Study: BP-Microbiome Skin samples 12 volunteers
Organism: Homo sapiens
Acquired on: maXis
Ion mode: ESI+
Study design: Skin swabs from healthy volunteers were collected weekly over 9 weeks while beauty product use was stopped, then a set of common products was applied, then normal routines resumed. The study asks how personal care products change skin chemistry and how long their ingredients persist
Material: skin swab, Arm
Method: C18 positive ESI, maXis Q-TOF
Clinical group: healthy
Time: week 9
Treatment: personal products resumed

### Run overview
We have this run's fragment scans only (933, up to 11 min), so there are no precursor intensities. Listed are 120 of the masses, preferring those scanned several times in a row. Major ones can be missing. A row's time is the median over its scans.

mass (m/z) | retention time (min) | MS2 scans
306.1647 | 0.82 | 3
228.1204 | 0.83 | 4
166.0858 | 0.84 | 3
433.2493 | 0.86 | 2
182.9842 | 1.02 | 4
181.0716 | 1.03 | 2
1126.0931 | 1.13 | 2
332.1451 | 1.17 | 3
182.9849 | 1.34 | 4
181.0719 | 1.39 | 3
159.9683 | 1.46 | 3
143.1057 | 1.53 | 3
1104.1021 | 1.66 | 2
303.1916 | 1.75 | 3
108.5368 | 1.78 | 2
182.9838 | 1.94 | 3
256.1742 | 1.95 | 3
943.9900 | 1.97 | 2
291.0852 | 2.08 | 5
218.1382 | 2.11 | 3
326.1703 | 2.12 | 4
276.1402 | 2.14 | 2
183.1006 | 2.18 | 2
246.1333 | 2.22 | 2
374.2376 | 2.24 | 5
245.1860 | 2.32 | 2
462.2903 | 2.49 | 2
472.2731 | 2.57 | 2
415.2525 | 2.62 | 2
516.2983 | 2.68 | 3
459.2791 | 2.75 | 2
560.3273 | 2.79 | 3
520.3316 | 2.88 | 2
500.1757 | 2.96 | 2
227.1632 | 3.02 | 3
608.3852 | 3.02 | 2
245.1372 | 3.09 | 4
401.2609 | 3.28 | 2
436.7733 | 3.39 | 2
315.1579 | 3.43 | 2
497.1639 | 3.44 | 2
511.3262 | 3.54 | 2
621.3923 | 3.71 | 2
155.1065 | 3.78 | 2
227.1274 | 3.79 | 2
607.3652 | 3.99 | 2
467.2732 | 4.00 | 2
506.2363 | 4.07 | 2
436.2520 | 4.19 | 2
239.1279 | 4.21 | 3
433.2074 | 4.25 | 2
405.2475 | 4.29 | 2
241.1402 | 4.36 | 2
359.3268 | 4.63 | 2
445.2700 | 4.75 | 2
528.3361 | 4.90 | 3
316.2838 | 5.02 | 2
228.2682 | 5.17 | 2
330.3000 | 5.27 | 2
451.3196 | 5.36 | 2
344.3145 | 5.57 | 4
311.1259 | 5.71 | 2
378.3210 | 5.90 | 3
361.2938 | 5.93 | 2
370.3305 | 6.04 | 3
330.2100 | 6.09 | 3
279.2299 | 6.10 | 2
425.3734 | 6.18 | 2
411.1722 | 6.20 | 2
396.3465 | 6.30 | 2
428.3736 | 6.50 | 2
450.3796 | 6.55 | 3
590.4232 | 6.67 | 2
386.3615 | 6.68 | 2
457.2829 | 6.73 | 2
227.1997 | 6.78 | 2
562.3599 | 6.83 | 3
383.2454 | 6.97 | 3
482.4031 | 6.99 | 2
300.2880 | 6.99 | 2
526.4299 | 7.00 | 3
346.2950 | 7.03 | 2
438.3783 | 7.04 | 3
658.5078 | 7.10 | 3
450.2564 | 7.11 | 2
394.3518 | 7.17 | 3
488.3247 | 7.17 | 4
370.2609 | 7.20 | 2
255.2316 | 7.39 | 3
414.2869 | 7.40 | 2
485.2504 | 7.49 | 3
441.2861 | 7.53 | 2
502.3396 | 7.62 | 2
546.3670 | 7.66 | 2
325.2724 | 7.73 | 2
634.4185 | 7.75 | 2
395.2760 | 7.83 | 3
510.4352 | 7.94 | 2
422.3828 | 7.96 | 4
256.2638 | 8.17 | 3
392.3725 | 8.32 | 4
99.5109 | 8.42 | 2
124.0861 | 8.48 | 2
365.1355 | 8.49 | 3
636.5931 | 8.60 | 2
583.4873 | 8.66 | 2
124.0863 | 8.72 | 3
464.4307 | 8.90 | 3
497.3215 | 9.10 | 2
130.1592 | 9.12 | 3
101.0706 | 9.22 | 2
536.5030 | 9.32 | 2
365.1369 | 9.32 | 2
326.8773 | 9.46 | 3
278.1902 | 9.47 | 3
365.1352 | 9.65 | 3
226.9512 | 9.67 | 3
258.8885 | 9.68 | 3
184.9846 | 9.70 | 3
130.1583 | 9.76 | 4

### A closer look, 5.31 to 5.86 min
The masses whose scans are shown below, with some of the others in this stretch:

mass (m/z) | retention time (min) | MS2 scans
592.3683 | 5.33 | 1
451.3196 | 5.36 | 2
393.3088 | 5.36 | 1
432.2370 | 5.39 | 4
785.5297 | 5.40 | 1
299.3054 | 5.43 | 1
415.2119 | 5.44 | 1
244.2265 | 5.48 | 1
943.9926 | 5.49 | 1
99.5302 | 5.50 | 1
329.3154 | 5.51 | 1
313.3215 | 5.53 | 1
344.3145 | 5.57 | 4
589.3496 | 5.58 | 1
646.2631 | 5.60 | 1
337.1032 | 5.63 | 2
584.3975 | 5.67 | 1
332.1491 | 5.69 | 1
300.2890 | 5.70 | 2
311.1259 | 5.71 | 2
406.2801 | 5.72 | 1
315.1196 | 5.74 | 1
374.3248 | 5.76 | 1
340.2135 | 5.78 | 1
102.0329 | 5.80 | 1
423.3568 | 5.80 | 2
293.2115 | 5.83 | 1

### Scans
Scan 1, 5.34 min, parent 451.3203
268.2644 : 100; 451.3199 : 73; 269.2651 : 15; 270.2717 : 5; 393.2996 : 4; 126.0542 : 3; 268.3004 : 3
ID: Tentatively CCCCCCCCCCCCCC(=O)NCCC[N+](C)(C)CC(O)CS(=O)(=O)[O-] or a related isomer (C22H46N2O5S, [M+H]+).
Assigned peaks: 451.3199 = C22H47N2O5S+ precursor | 268.2644 = C17H34NO+

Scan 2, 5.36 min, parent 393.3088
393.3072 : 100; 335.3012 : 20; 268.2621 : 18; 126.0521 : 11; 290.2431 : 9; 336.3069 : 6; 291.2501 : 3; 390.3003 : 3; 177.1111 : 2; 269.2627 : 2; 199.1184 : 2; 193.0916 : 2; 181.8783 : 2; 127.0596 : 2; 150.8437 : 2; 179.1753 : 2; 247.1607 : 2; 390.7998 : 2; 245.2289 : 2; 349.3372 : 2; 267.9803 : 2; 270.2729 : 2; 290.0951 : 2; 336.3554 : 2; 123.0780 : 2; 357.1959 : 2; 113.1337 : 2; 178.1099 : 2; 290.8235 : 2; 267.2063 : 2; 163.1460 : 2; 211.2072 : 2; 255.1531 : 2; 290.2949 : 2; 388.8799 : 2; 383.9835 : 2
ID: Tentatively Myristamidopropyl betaine, CCCCCCCCCCCCCC(=O)NCCC[N+](C)(C)CC(=O)[O-] or a related isomer (C21H42N2O3, [M+Na]+).
Structure candidates for C21H42N2O3 [M+Na]+, most likely first: Myristamidopropyl betaine, CCCCCCCCCCCCCC(=O)NCCC[N+](C)(C)CC(=O)[O-] 0.43 | other 0.57
Assigned peaks: 393.3072 = C21H42N2NaO3+ precursor | 335.3012 = C19H40N2NaO+ loss of C2H2O2 | 290.2431 = C17H33NNaO+ | 268.2621 = C17H34NO+ | 211.2072 = C14H27O+ | 126.0521 = C4H9NNaO2+ | 123.0780 = C6H12NaO+ | 113.1337 = C8H17+

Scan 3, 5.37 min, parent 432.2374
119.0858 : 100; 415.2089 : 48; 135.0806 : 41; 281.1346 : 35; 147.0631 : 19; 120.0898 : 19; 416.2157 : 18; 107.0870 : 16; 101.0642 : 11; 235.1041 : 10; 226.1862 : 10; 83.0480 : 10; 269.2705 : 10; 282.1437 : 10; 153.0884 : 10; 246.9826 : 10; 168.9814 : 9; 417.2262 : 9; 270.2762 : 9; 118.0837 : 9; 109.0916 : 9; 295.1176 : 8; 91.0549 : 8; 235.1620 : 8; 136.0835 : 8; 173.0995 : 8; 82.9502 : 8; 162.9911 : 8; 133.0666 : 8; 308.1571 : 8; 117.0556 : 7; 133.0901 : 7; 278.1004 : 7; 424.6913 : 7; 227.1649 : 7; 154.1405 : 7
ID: Composition C24H34NO6+; not identified further. A better scan would help confirm this.
Assigned peaks: 415.2089 = C24H31O6+ loss of NH3 | 295.1176 = C15H19O6+ | 278.1004 = C14H16NO5+ | 227.1649 = C13H23O3+ | 135.0806 = C9H11O+ | 119.0858 = C9H11+ | 117.0556 = C5H9O3+ | 91.0549 = C7H7+ | 83.0480 = C5H7O+

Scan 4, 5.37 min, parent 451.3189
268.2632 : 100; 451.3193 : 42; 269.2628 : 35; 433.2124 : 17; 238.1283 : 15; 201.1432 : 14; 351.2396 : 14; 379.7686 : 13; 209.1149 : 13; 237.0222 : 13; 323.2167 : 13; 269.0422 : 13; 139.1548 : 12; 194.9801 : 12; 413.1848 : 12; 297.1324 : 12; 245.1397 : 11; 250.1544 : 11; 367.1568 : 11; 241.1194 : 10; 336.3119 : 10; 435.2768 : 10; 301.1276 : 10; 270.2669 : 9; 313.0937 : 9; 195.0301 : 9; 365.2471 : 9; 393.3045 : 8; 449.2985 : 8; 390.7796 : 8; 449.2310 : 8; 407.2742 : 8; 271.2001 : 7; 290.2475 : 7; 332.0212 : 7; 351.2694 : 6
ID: Tentative composition C22H47N2O5S+. A better scan would help confirm this.

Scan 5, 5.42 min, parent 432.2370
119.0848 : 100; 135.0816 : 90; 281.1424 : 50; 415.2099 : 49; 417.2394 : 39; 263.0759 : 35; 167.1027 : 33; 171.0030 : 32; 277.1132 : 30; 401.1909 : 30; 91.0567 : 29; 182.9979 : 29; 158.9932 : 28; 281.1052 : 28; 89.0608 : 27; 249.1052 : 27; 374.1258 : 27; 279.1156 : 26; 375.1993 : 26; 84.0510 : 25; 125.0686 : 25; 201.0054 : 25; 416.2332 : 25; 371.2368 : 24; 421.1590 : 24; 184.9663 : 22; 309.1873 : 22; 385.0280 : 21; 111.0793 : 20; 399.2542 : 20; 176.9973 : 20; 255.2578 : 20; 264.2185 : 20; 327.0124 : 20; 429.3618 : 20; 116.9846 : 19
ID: Composition C24H34NO6+; not identified further. A better scan would help confirm this. Some main peaks are unassigned, so the spectrum may be mixed.

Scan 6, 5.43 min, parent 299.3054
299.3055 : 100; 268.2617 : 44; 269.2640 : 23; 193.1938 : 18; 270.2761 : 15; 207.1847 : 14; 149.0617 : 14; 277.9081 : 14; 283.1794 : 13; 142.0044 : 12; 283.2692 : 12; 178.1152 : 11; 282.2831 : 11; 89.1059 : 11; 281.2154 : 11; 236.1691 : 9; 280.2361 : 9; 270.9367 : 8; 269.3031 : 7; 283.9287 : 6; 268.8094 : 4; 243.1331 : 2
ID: Tentative composition C18H39N2O+.

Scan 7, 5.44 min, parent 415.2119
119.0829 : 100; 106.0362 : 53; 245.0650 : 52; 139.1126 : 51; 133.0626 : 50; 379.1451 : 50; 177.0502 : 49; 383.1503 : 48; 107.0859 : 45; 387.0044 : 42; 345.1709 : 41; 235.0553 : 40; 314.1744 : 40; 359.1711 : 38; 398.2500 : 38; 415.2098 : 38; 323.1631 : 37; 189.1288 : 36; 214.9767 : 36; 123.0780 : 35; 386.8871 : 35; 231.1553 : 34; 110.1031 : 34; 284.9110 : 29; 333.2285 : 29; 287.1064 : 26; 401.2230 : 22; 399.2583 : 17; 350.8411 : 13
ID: Composition C24H31O6+; not identified further. A better scan would help confirm this. Some main peaks are unassigned, so the spectrum may be mixed.

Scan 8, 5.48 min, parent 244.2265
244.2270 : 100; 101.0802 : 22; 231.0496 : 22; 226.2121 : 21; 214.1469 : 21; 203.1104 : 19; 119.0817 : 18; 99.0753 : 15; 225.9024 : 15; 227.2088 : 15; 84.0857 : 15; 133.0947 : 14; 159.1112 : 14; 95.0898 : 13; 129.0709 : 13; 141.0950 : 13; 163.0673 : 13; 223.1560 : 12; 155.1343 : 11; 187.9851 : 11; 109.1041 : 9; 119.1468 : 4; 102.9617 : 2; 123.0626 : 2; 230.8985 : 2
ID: Tentative composition C14H30NO2+. A better scan would help confirm this. Some main peaks are unassigned, so the spectrum may be mixed.

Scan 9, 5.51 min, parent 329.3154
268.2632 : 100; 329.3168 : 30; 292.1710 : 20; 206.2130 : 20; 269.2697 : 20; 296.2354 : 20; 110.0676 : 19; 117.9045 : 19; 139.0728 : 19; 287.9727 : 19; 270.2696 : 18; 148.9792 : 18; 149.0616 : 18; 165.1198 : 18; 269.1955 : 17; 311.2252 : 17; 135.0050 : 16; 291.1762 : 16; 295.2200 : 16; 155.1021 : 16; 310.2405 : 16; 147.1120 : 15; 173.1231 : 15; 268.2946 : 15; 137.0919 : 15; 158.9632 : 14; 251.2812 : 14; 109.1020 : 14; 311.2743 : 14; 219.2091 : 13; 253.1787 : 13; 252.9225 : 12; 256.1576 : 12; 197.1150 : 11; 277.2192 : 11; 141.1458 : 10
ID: Tentative composition C19H41N2O2+. A better scan would help confirm this. Some main peaks are unassigned, so the spectrum may be mixed.

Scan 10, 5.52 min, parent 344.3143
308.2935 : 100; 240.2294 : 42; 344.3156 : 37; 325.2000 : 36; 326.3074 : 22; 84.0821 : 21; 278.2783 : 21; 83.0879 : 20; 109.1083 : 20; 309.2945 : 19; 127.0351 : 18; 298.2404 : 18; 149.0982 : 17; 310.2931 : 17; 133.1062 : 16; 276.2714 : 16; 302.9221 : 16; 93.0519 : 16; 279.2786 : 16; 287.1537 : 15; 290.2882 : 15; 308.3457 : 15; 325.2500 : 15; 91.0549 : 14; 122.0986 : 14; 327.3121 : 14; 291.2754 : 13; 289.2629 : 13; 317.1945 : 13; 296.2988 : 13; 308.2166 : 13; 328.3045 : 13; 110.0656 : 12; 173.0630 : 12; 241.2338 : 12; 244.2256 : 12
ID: Tentative composition C20H42NO3+. Some main peaks are unassigned, so the spectrum may be mixed.

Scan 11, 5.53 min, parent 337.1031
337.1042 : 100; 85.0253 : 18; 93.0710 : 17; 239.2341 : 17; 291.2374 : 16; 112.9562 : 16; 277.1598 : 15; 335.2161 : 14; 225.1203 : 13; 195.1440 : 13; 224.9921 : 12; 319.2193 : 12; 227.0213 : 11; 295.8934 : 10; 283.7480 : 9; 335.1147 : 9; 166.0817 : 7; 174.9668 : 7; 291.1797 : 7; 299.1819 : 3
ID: Tentative composition C18H18NaO5+. Another ion of the same compound would help confirm this.

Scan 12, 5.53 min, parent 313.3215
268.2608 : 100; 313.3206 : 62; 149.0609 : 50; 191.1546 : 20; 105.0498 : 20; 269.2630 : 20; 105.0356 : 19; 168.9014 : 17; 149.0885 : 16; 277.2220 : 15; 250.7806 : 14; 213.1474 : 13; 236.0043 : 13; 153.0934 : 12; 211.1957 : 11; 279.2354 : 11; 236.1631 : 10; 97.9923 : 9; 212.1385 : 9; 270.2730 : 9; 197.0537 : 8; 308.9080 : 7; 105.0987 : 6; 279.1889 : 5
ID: Tentative composition C19H41N2O+. A better scan would help confirm this. Some main peaks are unassigned, so the spectrum may be mixed.

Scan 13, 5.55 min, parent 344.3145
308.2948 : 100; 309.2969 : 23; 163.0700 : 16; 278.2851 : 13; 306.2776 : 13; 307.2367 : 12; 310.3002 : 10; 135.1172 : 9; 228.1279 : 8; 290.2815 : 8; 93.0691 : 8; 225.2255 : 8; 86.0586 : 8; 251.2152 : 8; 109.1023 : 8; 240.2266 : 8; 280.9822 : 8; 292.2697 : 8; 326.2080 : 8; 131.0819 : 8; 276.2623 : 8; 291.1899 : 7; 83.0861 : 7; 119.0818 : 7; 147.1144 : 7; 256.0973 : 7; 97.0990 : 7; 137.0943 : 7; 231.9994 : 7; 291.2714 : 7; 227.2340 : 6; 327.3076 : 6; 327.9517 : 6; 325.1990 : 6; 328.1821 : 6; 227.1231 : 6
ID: Tentative composition C20H42NO3+.
Assigned peaks: 308.2948 = C20H38NO+ loss of 2 H2O | 290.2815 = C20H36N+ loss of 3 H2O | 278.2851 = C19H36N+ | 135.1172 = C10H15+ | 109.1023 = C8H13+ | 93.0691 = C7H9+ | 86.0586 = C4H8NO+ | 83.0861 = C6H11+

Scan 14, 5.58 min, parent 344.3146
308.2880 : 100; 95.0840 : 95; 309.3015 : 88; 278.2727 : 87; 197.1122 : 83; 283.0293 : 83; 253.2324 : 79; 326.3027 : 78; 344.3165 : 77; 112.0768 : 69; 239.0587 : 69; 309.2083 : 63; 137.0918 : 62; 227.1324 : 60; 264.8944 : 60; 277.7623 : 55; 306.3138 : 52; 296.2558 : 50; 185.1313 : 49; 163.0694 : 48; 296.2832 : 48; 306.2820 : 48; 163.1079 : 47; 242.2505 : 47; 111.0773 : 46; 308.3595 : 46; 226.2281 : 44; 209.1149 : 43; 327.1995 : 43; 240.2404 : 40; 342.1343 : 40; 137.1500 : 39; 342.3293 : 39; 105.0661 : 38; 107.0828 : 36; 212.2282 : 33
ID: Composition C20H42NO3+; not identified further. A better scan would help confirm this. Some main peaks are unassigned, so the spectrum may be mixed.

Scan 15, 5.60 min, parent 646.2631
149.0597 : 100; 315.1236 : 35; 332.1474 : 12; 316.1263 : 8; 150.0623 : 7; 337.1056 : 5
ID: Likely Diethylene glycol dibenzoate, O=C(OCCOCCOC(=O)c1ccccc1)c1ccccc1 (C18H18O5, [2M+NH4]+). Another ion of the same compound would help confirm this.
Assigned peaks: 337.1056 = C20H17O5+ | 332.1474 = C18H22NO5+ | 315.1236 = C18H19O5+ | 149.0597 = C9H9O2+ (piece *CCOC(=O)c1ccccc1)

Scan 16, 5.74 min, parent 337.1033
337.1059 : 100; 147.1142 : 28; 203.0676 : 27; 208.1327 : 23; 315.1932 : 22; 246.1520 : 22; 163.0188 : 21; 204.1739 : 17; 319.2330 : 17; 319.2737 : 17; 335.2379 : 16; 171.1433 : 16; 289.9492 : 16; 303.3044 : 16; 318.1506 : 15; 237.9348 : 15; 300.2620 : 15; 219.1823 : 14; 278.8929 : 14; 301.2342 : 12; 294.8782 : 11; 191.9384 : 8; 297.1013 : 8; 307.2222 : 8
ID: Tentative composition C18H18NaO5+. Another ion of the same compound would help confirm this.

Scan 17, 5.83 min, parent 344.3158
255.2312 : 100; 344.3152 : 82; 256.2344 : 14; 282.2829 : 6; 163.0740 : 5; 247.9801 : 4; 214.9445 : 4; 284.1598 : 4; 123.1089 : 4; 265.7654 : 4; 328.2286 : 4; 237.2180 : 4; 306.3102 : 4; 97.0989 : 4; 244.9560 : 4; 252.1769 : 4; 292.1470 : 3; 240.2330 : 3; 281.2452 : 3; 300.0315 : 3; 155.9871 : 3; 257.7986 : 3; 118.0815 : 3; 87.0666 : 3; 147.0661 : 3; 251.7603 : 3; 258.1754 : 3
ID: Tentative composition C20H42NO3+.
Assigned peaks: 344.3152 = C20H42NO3+ precursor | 255.2312 = C16H31O2+ loss of C4H11NO

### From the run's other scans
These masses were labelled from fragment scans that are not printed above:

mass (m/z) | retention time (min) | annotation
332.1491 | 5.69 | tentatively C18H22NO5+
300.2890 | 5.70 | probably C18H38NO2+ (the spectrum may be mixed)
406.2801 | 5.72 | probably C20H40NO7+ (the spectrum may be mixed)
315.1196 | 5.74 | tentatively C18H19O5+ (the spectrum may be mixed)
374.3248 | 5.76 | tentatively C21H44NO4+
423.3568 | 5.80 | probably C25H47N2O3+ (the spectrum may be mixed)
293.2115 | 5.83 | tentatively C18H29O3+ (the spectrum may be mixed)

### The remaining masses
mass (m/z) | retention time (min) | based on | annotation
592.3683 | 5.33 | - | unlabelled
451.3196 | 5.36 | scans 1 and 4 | tentatively CCCCCCCCCCCCCC(=O)NCCC[N+](C)(C)CC(O)CS(=O)(=O)[O-] or an isomer, C22H46N2O5S [M+H]+, usually a lab contaminant
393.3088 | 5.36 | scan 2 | tentatively Myristamidopropyl betaine or an isomer, C21H42N2O3 [M+Na]+, usually a lab contaminant
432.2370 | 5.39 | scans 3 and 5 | probably C24H34NO6+
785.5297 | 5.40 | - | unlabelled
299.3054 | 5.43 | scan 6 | tentatively C18H39N2O+
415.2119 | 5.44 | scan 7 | probably C24H31O6+ (the spectrum may be mixed)
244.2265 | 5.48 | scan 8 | tentatively C14H30NO2+ (the spectrum may be mixed)
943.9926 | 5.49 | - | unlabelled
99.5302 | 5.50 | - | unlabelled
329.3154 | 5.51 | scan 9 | tentatively C19H41N2O2+ (the spectrum may be mixed)
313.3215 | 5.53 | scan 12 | tentatively C19H41N2O+ (the spectrum may be mixed)
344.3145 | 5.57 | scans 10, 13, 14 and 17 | tentatively C20H42NO3+ (the spectrum may be mixed)
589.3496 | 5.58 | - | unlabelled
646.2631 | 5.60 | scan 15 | likely Diethylene glycol dibenzoate, C18H18O5 [2M+NH4]+, usually a lab contaminant
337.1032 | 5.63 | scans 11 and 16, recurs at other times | tentatively C18H18NaO5+ (perhaps background, or a peak's tail)
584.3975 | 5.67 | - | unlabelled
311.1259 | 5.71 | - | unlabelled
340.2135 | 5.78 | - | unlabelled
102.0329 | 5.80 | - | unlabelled